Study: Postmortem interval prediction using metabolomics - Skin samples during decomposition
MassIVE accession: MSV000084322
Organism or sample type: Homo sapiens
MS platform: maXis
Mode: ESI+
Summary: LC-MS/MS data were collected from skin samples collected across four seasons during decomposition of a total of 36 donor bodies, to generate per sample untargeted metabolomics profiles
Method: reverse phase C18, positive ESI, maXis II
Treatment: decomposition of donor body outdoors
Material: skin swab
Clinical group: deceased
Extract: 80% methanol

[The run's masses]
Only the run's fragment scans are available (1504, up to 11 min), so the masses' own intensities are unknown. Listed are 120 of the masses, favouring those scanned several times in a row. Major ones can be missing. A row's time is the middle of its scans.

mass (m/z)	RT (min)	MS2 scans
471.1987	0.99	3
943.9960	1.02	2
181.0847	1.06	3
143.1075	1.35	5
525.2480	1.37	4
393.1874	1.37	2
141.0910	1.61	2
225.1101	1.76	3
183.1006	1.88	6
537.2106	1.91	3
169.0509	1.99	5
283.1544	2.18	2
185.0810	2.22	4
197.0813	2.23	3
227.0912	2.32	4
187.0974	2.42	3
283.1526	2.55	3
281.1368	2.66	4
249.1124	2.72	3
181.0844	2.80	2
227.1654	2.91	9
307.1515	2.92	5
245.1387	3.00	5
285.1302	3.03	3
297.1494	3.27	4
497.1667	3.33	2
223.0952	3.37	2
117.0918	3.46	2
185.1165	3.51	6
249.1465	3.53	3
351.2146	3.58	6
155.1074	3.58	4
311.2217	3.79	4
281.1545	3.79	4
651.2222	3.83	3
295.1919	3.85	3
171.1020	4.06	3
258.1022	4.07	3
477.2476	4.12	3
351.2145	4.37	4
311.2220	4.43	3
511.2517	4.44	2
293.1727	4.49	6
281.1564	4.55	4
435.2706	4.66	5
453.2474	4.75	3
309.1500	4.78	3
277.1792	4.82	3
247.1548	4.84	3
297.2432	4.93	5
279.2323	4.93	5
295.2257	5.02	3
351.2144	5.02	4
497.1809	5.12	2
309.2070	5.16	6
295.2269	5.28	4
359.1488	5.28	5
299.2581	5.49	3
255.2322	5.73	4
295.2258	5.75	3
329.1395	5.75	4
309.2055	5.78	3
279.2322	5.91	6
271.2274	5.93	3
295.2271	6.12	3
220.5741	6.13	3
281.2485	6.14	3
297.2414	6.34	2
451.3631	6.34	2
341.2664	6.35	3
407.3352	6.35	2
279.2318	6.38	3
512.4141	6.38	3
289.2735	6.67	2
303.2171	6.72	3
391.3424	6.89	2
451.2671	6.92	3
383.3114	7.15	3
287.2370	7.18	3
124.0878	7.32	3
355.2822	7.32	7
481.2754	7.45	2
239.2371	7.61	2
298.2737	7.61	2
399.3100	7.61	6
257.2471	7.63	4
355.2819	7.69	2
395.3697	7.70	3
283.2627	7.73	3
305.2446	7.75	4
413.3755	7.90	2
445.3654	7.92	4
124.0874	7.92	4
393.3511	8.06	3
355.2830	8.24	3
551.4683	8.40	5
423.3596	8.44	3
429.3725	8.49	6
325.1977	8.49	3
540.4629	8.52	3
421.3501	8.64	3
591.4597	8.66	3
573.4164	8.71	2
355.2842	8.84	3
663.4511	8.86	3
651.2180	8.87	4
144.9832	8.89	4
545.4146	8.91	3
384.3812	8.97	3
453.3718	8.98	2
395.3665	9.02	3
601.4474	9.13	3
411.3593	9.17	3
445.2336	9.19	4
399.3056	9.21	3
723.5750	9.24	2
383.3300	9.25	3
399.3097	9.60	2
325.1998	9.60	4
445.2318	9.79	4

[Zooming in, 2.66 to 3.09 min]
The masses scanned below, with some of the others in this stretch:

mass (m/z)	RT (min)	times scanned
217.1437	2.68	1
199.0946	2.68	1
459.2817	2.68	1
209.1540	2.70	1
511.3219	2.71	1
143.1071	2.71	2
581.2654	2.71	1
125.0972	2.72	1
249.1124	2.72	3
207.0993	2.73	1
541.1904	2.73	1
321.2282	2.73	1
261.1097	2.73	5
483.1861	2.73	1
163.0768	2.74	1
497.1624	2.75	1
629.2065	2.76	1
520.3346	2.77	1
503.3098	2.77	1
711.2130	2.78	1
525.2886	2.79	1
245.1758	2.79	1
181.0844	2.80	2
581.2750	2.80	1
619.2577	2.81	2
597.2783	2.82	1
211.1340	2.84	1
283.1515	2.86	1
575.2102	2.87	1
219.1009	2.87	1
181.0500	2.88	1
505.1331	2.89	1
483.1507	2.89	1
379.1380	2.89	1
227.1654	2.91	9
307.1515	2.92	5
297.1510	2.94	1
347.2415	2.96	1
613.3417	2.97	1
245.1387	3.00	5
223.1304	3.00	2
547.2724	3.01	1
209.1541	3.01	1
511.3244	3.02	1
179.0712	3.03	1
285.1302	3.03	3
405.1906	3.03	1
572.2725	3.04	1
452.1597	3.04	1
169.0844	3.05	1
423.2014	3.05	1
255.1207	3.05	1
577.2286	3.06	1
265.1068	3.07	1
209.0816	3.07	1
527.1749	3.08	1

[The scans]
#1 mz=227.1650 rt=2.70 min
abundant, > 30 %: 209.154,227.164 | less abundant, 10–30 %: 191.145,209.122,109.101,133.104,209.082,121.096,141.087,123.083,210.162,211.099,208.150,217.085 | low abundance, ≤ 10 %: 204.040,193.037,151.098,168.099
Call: Ion formula probably C13H23O3+.

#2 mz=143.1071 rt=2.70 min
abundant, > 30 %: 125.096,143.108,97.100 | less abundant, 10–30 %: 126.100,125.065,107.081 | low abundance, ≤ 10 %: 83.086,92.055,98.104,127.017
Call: Ion C8H15O2+, likely [M+H]+ of C8H14O2; structure open. This scan alone may not settle the call. Confidence 0.92.
Ranked candidates for C8H14O2 [M+H]+: 9% gamma-Octanolactone, CCCCC1CCC(=O)O1; 4% 3,6-Octanedione, CCC(=O)CCC(=O)CC; 3% 6-methylheptane-2,5-dione, CC(=O)CCC(=O)C(C)C; 3% 3-methylheptane-2,6-dione, CC(=O)CCC(C)C(C)=O; 3% 2,5-Octanedione, CCCC(=O)CCC(C)=O; 78% not listed
Peak assignments: 143.108 precursor; 125.096 C8H13O+ loss of H2O; 97.100 C7H13+ loss of CH2O2; 83.086 C6H11+ loss of C2H4O2

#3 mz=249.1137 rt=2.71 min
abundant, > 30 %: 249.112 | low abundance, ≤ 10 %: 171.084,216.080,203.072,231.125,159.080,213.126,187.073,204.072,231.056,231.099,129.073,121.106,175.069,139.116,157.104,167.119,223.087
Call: Ion formula probably C14H17O4+. This scan alone may not settle the call.

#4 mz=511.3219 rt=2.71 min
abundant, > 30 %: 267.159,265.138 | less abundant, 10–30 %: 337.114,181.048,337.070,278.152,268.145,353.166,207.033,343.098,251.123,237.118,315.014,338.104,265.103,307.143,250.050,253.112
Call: Ion formula C26H48NaO8+; adduct and structure open. Another ion of the same compound would help confirm this. Some main peaks are unassigned, so the spectrum may be mixed.

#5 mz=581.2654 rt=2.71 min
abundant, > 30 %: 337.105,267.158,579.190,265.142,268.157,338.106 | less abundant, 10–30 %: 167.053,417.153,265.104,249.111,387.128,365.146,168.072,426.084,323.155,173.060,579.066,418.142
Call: Ion formula probably C31H42NaO9+. This scan alone may not settle the call. Confidence 0.60.
Peak assignments: 173.060 C11H9O2+; 167.053 C5H11O6+

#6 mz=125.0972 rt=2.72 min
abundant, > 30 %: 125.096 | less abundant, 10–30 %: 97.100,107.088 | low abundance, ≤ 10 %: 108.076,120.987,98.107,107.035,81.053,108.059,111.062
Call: Ion formula C8H13O+; adduct and structure open. This scan alone may not settle the call.

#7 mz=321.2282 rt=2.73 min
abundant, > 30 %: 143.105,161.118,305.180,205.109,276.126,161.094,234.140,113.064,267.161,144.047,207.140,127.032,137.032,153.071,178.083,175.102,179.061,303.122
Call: Ion formula C16H33O6+; adduct and structure open. This scan alone may not settle the call. Some main peaks are unassigned, so the spectrum may be mixed.

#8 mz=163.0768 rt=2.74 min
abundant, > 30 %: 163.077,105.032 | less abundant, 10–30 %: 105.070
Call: Ion formula C10H11O2+; adduct and structure open. This scan alone may not settle the call.

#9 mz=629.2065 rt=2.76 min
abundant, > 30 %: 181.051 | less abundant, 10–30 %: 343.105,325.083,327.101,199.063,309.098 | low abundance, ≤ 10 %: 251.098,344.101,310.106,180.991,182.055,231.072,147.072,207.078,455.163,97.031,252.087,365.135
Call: Ion formula probably C28H37O16+. Confidence 0.62.
Peak assignments: 343.105 C15H19O9+; 327.101 C22H15O3+; 325.083 C22H13O3+; 309.098 C15H17O7+; 231.072 C6H15O9+; 181.051 C9H9O4+

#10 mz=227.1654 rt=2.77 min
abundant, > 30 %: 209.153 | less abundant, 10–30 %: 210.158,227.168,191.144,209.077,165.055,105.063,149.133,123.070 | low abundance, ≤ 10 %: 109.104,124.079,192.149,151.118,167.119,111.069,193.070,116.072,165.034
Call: Ion C13H23O3+, likely [M+H]+ of C13H22O3; structure open. This scan alone may not settle the call. Confidence 0.91.
Ranked candidates for C13H22O3 [M+H]+: 22% 6,6-dimethyl-2,5,10-undecanetrione, CC(=O)CCCC(C)(C)C(=O)CCC(C)=O; 78% not listed
Peak assignments: 209.153 C13H21O2+ loss of H2O; 191.144 C13H19O+ loss of 2 H2O; 149.133 C11H17+ loss of C2H6O3

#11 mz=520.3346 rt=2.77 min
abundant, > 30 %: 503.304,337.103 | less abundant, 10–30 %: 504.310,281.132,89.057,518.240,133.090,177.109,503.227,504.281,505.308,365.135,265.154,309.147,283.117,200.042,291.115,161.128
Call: Ion formula probably C22H50NO12+. This scan alone may not settle the call.

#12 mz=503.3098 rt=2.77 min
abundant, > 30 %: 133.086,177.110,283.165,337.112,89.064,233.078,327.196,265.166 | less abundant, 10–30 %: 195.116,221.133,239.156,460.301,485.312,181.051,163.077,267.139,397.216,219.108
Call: Ion formula C22H47O12+; adduct and structure open. This scan alone may not settle the call.

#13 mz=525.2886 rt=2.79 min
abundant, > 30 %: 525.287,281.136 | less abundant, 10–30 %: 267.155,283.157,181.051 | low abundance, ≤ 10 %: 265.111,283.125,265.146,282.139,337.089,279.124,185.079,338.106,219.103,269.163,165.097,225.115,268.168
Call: Likely undecaethylene glycol, OCCOCCOCCOCCOCCOCCOCCOCCOCCOCCOCCO (C22H46O12, [M+Na]+). Confidence 0.78. Likely class: Organooxygen compounds. Another ion of the same compound would help confirm this.
Peak assignments: 525.287 precursor; 283.157 C15H23O5+; 279.124 C15H19O5+; 265.146 C15H21O4+; 219.103 C13H15O3+; 181.051 C9H9O4+

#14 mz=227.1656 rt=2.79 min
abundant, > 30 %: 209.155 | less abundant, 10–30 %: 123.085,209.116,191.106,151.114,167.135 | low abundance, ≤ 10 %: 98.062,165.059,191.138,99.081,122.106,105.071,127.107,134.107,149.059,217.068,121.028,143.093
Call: Ion formula probably C13H23O3+. This scan alone may not settle the call. Confidence 0.88.
Peak assignments: 209.155 C13H21O2+ loss of H2O; 105.071 C8H9+; 99.081 C6H11O+ loss of C7H12O2

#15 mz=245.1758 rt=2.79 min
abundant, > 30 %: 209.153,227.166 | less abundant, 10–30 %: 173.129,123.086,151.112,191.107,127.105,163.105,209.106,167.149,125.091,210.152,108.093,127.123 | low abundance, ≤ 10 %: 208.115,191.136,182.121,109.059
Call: Ion formula probably C13H25O4+. This scan alone may not settle the call. Confidence 0.79.
Peak assignments: 227.166 C13H23O3+ loss of H2O; 209.153 C13H21O2+ loss of 2 H2O; 151.112 C10H15O+

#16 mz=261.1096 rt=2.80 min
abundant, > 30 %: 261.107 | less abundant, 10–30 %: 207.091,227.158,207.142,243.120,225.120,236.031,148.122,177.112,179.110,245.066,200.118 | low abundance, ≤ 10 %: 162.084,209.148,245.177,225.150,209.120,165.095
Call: Ion formula probably C13H18NaO4+. Another ion of the same compound would help confirm this.

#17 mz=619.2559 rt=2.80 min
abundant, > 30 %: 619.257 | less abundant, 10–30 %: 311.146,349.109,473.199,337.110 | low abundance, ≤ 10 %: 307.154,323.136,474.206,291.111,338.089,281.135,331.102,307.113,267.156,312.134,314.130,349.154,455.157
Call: Ion C26H44NaO15+, likely [M+Na]+ of C26H44O15; structure open. Another ion of the same compound would help confirm this. Confidence 0.82.
Peak assignments: 619.257 precursor; 473.199 C20H34NaO11+ loss of C6H10O4; 455.157 C19H28NaO11+ loss of C7H16O4; 349.109 C12H22NaO10+; 323.136 C13H23O9+

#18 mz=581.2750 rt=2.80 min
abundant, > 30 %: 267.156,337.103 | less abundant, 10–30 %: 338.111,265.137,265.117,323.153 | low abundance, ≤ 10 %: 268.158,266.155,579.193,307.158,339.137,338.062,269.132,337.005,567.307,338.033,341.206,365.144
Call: Ion C31H42NaO9+, likely [M+Na]+ of C31H42O9; structure open. This scan alone may not settle the call. Confidence 0.72.
Peak assignments: 341.206 C20H30NaO3+; 337.103 C18H18NaO5+; 267.156 C13H24NaO4+

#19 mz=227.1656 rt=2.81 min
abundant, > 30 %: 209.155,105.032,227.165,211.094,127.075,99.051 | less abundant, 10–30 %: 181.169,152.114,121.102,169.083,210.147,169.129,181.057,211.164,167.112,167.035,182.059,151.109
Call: Ion formula probably C13H23O3+. This scan alone may not settle the call. Some main peaks are unassigned, so the spectrum may be mixed.

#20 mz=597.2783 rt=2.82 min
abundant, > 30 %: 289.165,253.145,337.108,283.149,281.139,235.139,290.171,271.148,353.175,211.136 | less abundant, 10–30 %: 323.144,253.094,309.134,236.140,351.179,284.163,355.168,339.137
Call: Comes out with scan 17, and together they fit one molecule, C26H44O15, as [M+Na]+ there and [M+H]+ here. So this ion is probably C26H45O15+.
Peak assignments: 323.144 C24H19O+; 309.134 C16H21O6+; 289.165 C14H25O6+; 283.149 C22H19+; 281.139 C15H21O5+; 271.148 C21H19+; 253.145 C14H21O4+; 253.094 C9H17O8+

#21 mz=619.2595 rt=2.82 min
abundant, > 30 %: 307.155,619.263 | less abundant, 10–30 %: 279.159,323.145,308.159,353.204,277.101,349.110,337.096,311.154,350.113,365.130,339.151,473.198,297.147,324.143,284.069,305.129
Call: Ion formula probably C30H43N4O6S2+. Confidence 0.58.
Ranked candidates for C30H42N4O6S2 [M+H]+: 24% CC(C(=O)NCCN1CCOCC1)C1CCC2(C)Cc3sc(NC(=O)CS(=O)(=O)c4ccccc4)nc3C(C)C2C1O; 76% not listed

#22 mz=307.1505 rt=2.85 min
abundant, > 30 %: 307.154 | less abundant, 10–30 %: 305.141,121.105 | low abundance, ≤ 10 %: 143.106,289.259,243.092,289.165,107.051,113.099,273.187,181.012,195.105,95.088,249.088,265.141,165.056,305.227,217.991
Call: Ion formula probably C15H24NaO5+. Another ion of the same compound would help confirm this.

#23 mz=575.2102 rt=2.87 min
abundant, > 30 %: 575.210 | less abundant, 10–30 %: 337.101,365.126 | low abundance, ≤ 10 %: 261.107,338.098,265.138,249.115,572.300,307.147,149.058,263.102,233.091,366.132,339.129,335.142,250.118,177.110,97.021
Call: Ion formula probably C27H36NaO12+. This scan alone may not settle the call. Confidence 0.79.
Peak assignments: 575.210 precursor; 365.126 C18H21O8+; 263.102 C16H16NaO2+; 261.107 C13H18NaO4+; 249.115 C14H17O4+; 149.058 C7H10NaO2+

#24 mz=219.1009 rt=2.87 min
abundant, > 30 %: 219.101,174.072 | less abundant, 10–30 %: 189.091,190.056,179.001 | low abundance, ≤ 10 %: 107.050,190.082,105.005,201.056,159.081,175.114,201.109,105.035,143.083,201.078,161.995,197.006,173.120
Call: Ion formula C13H15O3+; adduct and structure open. This scan alone may not settle the call.

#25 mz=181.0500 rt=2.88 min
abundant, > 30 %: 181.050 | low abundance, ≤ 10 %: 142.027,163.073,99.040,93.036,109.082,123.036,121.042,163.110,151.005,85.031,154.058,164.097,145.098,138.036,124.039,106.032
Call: Ion formula probably C9H9O4+. This scan alone may not settle the call.

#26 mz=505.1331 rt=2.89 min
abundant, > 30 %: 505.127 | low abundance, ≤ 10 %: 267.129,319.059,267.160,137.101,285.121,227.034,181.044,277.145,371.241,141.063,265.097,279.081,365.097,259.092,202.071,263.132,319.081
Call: Ion C22H26NaO12+, likely [M+Na]+ of C22H26O12; structure open. Another ion of the same compound would help confirm this. Confidence 0.80.
Peak assignments: 505.127 precursor; 365.097 C19H18NaO6+ loss of C3H8O6; 319.059 C19H11O5+; 285.121 C10H21O9+; 279.081 C12H16NaO6+; 277.145 C16H21O4+; 259.092 C13H16NaO4+

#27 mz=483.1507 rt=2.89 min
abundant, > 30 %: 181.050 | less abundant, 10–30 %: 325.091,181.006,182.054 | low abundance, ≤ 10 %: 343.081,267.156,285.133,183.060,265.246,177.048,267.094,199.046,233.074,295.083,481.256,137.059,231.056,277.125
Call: Appears at about the same time as scan 26, and the two masses fit one molecule, C22H26O12, as [M+Na]+ there and [M+H]+ here. [M+H]+ of C22H26O12; a weak lead is 4-Hydroxy-2-methoxyphenol 1-O-(6-O-syringoyl)glucoside, COc1cc(O)ccc1OC1OC(COC(=O)c2cc(OC)c(O)c(OC)c2)C(O)C(O)C1O or something close to it. Confidence 0.50. Likely class: Tannins. This scan alone may not settle the call.
Ranked candidates for C22H26O12 [M+H]+: 17% 4-Hydroxy-2-methoxyphenol 1-O-(6-O-syringoyl)glucoside, COc1cc(O)ccc1OC1OC(COC(=O)c2cc(OC)c(O)c(OC)c2)C(O)C(O)C1O; 15% COc1cc(OC2OC(COC(=O)c3cc(OC)c(O)c(OC)c3)C(O)C(O)C2O)ccc1O; 68% not listed
Peak assignments: 325.091 C15H17O8+ loss of C7H10O4; 295.083 C14H15O7+ loss of C8H12O5; 285.133 C14H21O6+ loss of C8H6O6; 277.125 C19H17O2+; 199.046 C5H11O8+; 181.050 C9H9O4+; 137.059 C8H9O2+

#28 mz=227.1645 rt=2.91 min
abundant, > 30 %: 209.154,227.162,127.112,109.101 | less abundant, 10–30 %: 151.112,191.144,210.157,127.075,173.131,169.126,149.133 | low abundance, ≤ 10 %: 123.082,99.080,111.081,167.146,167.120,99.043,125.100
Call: Ion C13H23O3+, likely [M+H]+ of C13H22O3; structure open. Confidence 0.86.
Ranked candidates for C13H22O3 [M+H]+: 19% 6,6-dimethyl-2,5,10-undecanetrione, CC(=O)CCCC(C)(C)C(=O)CCC(C)=O; 81% not listed
Peak assignments: 227.162 precursor; 209.154 C13H21O2+ loss of H2O; 191.144 C13H19O+ loss of 2 H2O; 151.112 C10H15O+ loss of C3H8O2; 149.133 C11H17+ loss of C2H6O3; 127.112 C8H15O+ loss of C5H8O2; 127.075 C7H11O2+ loss of C6H12O; 123.082 C8H11O+ loss of C5H12O2; 111.081 C7H11O+ loss of C6H12O2; 109.101 C8H13+ loss of C5H10O3; 99.080 C6H11O+ loss of C7H12O2; 99.043 C5H7O2+ loss of C8H16O

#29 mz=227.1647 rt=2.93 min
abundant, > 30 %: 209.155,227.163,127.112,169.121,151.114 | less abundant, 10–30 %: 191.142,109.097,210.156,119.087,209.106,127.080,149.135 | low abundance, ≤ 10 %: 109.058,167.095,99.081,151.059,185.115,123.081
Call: Ion C13H23O3+, likely [M+H]+ of C13H22O3; structure open. Confidence 0.90.
Peak assignments: 227.163 precursor; 209.155 C13H21O2+ loss of H2O; 191.142 C13H19O+ loss of 2 H2O; 169.121 C10H17O2+ loss of C3H6O; 127.112 C8H15O+ loss of C5H8O2; 123.081 C8H11O+ loss of C5H12O2; 119.087 C9H11+; 99.081 C6H11O+ loss of C7H12O2

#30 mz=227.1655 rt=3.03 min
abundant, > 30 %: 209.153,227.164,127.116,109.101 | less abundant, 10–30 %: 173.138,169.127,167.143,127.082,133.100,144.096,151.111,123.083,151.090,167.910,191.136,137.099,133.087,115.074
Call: Ion formula C13H23O3+; adduct and structure open. This scan alone may not settle the call.

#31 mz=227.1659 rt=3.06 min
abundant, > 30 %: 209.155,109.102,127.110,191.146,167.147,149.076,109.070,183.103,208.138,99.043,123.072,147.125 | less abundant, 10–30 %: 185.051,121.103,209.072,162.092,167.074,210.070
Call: Precursor loses H2O to 209.155, 2 H2O to 191.146, C2H4O2 to 167.147. Fragments with one fitting formula: 109.102 C8H13+. Formula: undetermined. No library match.

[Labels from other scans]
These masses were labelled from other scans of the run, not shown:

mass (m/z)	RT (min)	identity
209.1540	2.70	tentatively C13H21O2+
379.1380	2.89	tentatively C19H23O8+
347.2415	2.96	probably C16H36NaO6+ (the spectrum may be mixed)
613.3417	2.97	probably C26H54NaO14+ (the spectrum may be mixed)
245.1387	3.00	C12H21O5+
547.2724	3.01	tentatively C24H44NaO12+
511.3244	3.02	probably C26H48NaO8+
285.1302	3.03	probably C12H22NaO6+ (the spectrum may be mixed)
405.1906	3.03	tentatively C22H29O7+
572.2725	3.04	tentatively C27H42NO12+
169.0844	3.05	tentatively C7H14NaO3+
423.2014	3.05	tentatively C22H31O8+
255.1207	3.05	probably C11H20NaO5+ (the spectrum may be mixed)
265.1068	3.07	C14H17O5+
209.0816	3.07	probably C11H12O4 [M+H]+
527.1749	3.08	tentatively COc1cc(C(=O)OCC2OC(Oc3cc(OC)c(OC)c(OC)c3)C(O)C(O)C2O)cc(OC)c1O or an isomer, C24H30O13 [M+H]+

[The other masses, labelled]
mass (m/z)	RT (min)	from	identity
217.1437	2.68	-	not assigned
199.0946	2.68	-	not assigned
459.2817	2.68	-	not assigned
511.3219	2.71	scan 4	probably C26H48NaO8+ (the spectrum may be mixed)
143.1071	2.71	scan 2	probably C8H14O2 [M+H]+
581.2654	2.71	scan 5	tentatively C31H42NaO9+
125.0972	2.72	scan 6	probably C8H13O+
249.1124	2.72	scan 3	tentatively C14H17O4+
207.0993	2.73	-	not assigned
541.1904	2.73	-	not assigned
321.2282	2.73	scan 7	probably C16H33O6+ (the spectrum may be mixed)
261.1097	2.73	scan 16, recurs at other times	tentatively C13H18NaO4+ (perhaps background, or a peak's tail)
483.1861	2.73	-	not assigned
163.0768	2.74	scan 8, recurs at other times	probably C10H11O2+ (perhaps background, or a peak's tail)
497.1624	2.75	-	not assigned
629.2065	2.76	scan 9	tentatively C28H37O16+
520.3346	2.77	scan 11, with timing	probably [M+NH4]+ of the molecule that gives 525.2886 (likely undecaethylene glycol), usually a lab contaminant
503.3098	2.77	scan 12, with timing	probably [M+H]+ of the molecule that gives 525.2886 (likely undecaethylene glycol), usually a lab contaminant
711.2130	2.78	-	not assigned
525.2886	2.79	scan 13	likely undecaethylene glycol, C22H46O12 [M+Na]+, usually a lab contaminant
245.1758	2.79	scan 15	tentatively C13H25O4+
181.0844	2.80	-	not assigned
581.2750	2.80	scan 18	probably C31H42O9 [M+Na]+
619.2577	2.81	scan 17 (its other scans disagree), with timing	probably [M+Na]+ of the molecule that gives 597.2783 (C26H44O15)
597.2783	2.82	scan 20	probably C26H44O15 [M+H]+
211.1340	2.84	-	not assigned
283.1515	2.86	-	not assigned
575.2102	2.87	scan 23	tentatively C27H36NaO12+
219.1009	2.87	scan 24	probably C13H15O3+
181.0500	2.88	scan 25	tentatively C9H9O4+
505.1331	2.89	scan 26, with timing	probably [M+Na]+ of the molecule that gives 483.1507 (C22H26O12)
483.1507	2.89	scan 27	tentatively 4-Hydroxy-2-methoxyphenol 1-O-(6-O-syringoyl)glucoside or an isomer, C22H26O12 [M+H]+
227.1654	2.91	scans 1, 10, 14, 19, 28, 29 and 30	probably C13H22O3 [M+H]+
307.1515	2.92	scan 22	tentatively C15H24NaO5+
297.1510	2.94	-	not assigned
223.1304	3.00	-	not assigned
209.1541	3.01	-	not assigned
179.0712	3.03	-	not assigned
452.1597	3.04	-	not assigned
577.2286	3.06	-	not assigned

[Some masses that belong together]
- At 2.79 min, 3 masses probably come from one molecule, likely undecaethylene glycol (C22H46O12), usually a lab contaminant: 525.2886 [M+Na]+, 503.3098 [M+H]+ and 520.3346 [M+NH4]+.
- At 2.82 min, 2 masses probably come from one molecule, C26H44O15: 597.2783 [M+H]+ and 619.2577 [M+Na]+.
- At 2.89 min, 2 masses probably come from one molecule, tentatively 4-Hydroxy-2-methoxyphenol 1-O-(6-O-syringoyl)glucoside or an isomer (C22H26O12): 483.1507 [M+H]+ and 505.1331 [M+Na]+.